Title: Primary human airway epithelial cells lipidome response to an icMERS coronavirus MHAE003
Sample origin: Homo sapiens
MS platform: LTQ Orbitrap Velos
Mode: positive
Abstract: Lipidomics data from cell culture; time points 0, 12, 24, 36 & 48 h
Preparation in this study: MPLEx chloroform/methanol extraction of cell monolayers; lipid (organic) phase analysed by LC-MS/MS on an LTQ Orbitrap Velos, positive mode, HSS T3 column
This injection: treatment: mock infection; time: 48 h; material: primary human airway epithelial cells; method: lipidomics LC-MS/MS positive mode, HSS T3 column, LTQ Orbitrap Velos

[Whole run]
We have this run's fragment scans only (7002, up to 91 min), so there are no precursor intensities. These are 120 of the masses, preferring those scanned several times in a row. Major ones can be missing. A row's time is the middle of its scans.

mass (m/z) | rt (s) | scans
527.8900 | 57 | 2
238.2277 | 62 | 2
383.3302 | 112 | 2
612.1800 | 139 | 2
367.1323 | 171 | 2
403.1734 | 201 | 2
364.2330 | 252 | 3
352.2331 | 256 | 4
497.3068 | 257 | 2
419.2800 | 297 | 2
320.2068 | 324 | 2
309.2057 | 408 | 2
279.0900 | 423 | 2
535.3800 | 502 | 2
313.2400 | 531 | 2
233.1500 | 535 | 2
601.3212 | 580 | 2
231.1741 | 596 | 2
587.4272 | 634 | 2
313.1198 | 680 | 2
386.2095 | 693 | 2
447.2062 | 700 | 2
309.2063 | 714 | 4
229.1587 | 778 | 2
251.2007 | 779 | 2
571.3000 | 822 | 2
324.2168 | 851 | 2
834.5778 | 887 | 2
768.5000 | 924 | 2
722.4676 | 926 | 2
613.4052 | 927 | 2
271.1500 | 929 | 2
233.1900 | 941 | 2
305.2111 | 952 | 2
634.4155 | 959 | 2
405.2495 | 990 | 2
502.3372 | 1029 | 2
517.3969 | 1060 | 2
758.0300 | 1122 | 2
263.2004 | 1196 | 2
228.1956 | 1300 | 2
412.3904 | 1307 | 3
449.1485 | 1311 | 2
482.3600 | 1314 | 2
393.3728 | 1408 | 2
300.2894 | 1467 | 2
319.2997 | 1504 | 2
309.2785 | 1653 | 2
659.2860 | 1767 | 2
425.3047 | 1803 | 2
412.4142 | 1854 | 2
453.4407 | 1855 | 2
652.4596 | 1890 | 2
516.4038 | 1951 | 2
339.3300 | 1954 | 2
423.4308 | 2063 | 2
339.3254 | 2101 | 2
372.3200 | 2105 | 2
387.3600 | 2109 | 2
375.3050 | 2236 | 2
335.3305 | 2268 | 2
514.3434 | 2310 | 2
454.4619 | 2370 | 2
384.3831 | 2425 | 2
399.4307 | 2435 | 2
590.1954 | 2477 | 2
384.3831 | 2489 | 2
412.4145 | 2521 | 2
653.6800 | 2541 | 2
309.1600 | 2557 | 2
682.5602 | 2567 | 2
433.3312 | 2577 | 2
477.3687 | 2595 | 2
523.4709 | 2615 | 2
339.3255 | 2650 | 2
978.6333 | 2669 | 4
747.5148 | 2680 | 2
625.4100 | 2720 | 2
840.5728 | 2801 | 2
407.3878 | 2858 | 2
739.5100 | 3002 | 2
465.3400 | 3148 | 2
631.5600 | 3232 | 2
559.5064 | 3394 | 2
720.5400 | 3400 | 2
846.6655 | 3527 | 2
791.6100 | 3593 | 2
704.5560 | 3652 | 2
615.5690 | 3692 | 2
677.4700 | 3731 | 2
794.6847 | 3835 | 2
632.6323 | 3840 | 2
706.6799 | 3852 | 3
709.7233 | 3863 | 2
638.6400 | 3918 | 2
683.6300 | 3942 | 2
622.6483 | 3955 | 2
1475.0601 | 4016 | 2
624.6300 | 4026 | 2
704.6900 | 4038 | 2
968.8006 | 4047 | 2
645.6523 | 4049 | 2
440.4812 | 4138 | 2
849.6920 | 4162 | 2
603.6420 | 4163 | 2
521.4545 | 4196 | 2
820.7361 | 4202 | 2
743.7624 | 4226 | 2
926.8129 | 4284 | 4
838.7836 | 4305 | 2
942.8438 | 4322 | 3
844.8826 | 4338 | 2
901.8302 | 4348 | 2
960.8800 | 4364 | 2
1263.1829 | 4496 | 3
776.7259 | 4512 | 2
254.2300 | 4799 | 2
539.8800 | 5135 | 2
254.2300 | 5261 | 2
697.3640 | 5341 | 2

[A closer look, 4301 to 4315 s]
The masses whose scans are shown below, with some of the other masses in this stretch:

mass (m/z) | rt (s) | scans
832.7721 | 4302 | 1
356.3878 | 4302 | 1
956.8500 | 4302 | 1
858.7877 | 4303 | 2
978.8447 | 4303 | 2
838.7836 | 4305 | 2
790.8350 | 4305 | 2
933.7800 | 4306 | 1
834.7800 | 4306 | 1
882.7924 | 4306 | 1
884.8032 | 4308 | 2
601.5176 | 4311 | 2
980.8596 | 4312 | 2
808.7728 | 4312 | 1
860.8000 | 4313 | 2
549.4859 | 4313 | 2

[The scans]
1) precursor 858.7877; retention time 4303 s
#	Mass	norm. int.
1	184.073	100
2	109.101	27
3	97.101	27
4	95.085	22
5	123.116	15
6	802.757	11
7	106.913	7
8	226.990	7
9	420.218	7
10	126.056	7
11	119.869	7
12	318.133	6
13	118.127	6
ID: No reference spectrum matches. No confident formula. Fragments with one fitting formula: 123.116 C9H15+, 109.101 C8H13+, 97.101 C7H13+, 95.085 C7H11+.

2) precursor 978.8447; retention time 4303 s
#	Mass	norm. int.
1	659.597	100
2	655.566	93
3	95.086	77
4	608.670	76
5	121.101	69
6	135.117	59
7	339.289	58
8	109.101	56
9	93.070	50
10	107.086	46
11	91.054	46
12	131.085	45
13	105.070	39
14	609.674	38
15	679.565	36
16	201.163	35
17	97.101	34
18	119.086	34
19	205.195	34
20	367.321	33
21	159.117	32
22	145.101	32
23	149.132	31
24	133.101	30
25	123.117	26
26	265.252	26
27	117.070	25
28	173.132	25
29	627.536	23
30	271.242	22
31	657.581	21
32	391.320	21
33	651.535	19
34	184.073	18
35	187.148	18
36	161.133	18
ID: Best ion formula, uncertain: C63H112NO6+. Confidence 0.65. Likely class: Glycerolipids.
Annotated peaks:
91.054 C7H7+
93.070 C7H9+
95.086 C7H11+
97.101 C7H13+
105.070 C8H9+
107.086 C8H11+
109.101 C8H13+
117.070 C9H9+
119.086 C9H11+
121.101 C9H13+
123.117 C9H15+
131.085 C10H11+
133.101 C10H13+
135.117 C10H15+
145.101 C11H13+
149.132 C11H17+
159.117 C12H15+
161.133 C12H17+
173.132 C13H17+
187.148 C14H19+
201.163 C15H21+
205.195 C15H25+
265.252 C18H33O+
271.242 C20H31+
339.289 C21H39O3+
367.321 C23H43O3+
391.320 C25H43O3+
608.670 C41H86NO+
627.536 C41H71O4+
651.535 C43H71O4+
655.566 C43H75O4+
657.581 C43H77O4+
659.597 C43H79O4+
679.565 C45H75O4+

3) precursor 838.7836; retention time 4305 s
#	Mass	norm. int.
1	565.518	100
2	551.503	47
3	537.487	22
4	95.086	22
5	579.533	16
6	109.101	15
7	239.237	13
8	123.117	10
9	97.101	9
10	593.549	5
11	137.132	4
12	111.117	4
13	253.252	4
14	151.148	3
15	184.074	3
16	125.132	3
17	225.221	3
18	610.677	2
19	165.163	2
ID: [M+NH4]+ of TG 49:0, C52H100O6 (rule-based lipid annotation).
Annotated peaks:
95.086 C7H11+
97.101 C7H13+
109.101 C8H13+
123.117 C9H15+
137.132 C10H17+
239.237 C16H31O+
537.487 C34H65O4+
551.503 C35H67O4+
565.518 C36H69O4+
579.533 C37H71O4+
593.549 C38H73O4+

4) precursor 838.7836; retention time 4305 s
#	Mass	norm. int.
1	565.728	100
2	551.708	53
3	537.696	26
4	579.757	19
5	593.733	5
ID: Ion formula C52H104NO6+; adduct and structure open. A better scan would help confirm this.

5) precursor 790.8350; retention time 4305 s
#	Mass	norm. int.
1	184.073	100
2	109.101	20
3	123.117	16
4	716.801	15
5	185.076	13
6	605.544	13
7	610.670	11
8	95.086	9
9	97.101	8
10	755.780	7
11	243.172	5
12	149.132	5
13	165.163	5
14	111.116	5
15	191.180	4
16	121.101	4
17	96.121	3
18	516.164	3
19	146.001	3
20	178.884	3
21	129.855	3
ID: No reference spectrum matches. No confident formula. Fragments with one fitting formula: 123.117 C9H15+, 109.101 C8H13+, 97.101 C7H13+, 95.086 C7H11+.

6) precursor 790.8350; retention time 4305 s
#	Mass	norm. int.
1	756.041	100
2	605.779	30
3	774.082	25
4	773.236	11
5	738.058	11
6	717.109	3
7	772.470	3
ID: Best ion formula, uncertain: C53H108NO2+. A better scan would help confirm this. Much of the strong signal is not assigned to this ion.

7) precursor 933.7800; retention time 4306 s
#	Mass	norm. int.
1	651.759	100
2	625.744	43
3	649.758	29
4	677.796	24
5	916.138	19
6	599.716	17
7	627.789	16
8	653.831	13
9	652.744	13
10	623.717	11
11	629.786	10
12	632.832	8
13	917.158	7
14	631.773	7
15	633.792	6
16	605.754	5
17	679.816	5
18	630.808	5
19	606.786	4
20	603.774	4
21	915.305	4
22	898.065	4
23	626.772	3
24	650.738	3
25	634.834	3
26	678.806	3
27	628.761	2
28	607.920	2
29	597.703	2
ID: Best ion formula, uncertain: C59H106NaO6+. This ion alone may not settle the call.

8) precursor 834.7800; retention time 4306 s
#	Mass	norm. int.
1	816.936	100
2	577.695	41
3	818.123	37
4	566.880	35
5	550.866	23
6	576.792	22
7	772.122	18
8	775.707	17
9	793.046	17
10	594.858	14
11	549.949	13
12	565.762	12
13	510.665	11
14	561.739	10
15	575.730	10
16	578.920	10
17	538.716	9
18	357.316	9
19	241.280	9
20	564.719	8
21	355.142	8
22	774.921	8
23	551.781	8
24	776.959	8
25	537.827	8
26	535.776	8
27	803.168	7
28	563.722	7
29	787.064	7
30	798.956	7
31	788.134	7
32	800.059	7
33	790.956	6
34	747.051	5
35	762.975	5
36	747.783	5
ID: Best ion formula, uncertain: C53H102NO5+. What was isolated is the M+2 isotope of that ion.

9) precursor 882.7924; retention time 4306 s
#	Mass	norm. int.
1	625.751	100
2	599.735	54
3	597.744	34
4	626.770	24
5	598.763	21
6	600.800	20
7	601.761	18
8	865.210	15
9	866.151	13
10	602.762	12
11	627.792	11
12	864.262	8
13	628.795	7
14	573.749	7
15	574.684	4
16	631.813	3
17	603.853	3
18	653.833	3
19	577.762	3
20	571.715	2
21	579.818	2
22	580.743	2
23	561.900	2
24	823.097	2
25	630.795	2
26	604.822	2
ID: Best ion formula, uncertain: C57H104NO5+. A better scan would help confirm this.

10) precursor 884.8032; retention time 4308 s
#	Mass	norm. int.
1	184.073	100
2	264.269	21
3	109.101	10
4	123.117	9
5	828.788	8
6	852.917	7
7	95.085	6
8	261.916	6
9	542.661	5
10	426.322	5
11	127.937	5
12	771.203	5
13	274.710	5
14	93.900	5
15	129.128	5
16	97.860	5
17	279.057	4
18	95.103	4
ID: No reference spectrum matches. No confident formula. Fragments with one fitting formula: 123.117 C9H15+, 109.101 C8H13+, 95.085 C7H11+.

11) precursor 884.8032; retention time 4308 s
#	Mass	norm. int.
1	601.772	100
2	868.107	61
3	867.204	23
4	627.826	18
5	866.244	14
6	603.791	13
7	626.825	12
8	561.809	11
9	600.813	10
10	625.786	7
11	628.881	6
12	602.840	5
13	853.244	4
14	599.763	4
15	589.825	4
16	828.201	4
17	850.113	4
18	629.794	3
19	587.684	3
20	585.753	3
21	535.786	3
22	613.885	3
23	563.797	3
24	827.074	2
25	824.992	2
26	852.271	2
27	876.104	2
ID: Best ion formula, uncertain: C57H106NO5+. A better scan would help confirm this.

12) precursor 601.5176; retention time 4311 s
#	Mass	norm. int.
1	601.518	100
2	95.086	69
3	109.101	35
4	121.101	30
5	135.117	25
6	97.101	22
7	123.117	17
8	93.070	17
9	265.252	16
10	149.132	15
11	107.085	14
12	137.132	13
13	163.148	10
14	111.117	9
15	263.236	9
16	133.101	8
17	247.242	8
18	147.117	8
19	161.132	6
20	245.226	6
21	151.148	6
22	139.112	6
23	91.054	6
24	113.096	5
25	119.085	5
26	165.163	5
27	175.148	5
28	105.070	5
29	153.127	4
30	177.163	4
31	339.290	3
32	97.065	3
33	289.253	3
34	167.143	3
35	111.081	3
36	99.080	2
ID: Ion C39H69O4+, likely [M+H-H2O]+ of C39H70O5; structure open. Confidence 0.84.
Annotated peaks:
91.054 C7H7+
93.070 C7H9+
95.086 C7H11+
97.065 C6H9O+
97.101 C7H13+
105.070 C8H9+
107.085 C8H11+
109.101 C8H13+
111.117 C8H15+
113.096 C7H13O+
119.085 C9H11+
121.101 C9H13+
123.117 C9H15+
133.101 C10H13+
135.117 C10H15+
137.132 C10H17+
139.112 C9H15O+
147.117 C11H15+
149.132 C11H17+
151.148 C11H19+
153.127 C10H17O+
161.132 C12H17+
163.148 C12H19+
165.163 C12H21+
175.148 C13H19+
177.163 C13H21+
245.226 C18H29+
247.242 C18H31+
263.236 C18H31O+
265.252 C18H33O+
339.290 C21H39O3+
601.518 C39H69O4+ precursor

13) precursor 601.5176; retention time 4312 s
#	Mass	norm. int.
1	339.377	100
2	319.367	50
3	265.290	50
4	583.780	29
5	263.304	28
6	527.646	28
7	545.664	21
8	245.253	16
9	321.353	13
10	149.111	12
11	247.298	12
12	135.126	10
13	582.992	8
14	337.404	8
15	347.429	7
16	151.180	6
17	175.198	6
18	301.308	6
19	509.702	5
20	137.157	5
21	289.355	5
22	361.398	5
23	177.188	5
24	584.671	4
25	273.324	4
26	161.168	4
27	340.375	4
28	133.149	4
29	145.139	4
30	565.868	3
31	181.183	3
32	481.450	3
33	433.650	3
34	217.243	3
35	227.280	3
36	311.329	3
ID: Best ion formula, uncertain: C39H69O4+. A better scan would help confirm this.

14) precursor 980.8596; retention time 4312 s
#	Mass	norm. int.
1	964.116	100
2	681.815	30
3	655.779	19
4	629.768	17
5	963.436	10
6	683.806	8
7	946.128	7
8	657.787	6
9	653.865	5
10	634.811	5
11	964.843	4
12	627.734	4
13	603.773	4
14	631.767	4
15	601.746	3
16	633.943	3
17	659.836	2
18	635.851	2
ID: Best ion formula, uncertain: C63H114NO6+. A better scan would help confirm this. Much of the strong signal is not assigned to this ion.

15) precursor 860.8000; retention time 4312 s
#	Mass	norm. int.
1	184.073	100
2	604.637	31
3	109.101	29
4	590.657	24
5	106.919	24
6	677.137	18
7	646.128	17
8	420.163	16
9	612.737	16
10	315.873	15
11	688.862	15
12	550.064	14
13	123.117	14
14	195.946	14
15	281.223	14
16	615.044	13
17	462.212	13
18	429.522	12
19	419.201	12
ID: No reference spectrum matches. No confident formula. Fragments with one fitting formula: 123.117 C9H15+, 109.101 C8H13+.

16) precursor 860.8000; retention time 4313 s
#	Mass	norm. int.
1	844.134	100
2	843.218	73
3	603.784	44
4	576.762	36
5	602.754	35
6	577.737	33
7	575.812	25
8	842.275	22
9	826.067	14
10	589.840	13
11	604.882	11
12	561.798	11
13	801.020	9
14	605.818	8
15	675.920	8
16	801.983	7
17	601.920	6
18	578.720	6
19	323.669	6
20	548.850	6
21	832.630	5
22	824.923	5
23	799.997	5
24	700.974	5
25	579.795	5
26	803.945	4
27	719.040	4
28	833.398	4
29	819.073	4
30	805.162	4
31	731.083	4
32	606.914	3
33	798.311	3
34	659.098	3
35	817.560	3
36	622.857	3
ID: Best ion formula, uncertain: C55H106NO5+. A better scan would help confirm this.

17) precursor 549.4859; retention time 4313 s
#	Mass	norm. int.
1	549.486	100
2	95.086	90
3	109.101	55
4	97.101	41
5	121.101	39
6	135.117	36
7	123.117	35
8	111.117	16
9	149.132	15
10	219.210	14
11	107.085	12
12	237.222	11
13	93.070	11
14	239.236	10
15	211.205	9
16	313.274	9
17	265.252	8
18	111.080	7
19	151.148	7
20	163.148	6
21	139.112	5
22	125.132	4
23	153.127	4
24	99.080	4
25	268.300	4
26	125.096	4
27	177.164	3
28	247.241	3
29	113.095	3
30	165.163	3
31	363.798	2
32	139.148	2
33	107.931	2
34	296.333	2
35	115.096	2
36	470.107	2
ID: Ion C35H65O4+, likely [M+H-H2O]+ of C35H66O5; structure open. Confidence 0.91.
Annotated peaks:
93.070 C7H9+
95.086 C7H11+
97.101 C7H13+
99.080 C6H11O+
107.085 C8H11+
109.101 C8H13+
111.080 C7H11O+
111.117 C8H15+
121.101 C9H13+
123.117 C9H15+
125.096 C8H13O+
125.132 C9H17+
135.117 C10H15+
139.112 C9H15O+
149.132 C11H17+
151.148 C11H19+
153.127 C10H17O+
163.148 C12H19+
211.205 C14H27O+
219.210 C16H27+
237.222 C16H29O+
239.236 C16H31O+
265.252 C18H33O+
313.274 C19H37O3+
549.486 C35H65O4+ precursor

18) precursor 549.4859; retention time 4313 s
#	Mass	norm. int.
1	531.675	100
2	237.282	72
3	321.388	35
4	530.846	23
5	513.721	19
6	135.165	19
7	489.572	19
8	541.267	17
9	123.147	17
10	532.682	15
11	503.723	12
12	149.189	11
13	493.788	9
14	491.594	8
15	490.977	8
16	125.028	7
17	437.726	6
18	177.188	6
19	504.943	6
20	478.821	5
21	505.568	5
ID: Ion formula C35H65O4+; adduct and structure open. A better scan would help confirm this.

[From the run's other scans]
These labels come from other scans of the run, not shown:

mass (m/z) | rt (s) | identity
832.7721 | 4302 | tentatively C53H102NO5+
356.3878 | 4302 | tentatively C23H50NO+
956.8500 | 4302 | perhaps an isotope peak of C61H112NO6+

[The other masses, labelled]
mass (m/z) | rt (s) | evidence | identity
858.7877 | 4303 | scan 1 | not assigned
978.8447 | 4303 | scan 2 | tentatively C63H112NO6+
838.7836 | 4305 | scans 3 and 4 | TG 49:0, C52H100O6 [M+NH4]+
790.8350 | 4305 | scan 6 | tentatively C53H108NO2+ (the spectrum may be mixed)
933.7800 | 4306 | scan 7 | tentatively C59H106NaO6+
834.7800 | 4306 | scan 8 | perhaps an isotope peak of C53H102NO5+
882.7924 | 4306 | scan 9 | tentatively C57H104NO5+
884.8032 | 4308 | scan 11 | tentatively C57H106NO5+
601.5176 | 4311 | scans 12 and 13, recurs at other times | probably C39H70O5 [M+H-H2O]+ (perhaps background, or a peak's tail)
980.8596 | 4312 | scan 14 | tentatively C63H114NO6+ (the spectrum may be mixed)
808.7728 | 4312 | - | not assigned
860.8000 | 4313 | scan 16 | tentatively C55H106NO5+
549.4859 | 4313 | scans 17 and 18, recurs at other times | probably C35H66O5 [M+H-H2O]+ (perhaps background, or a peak's tail)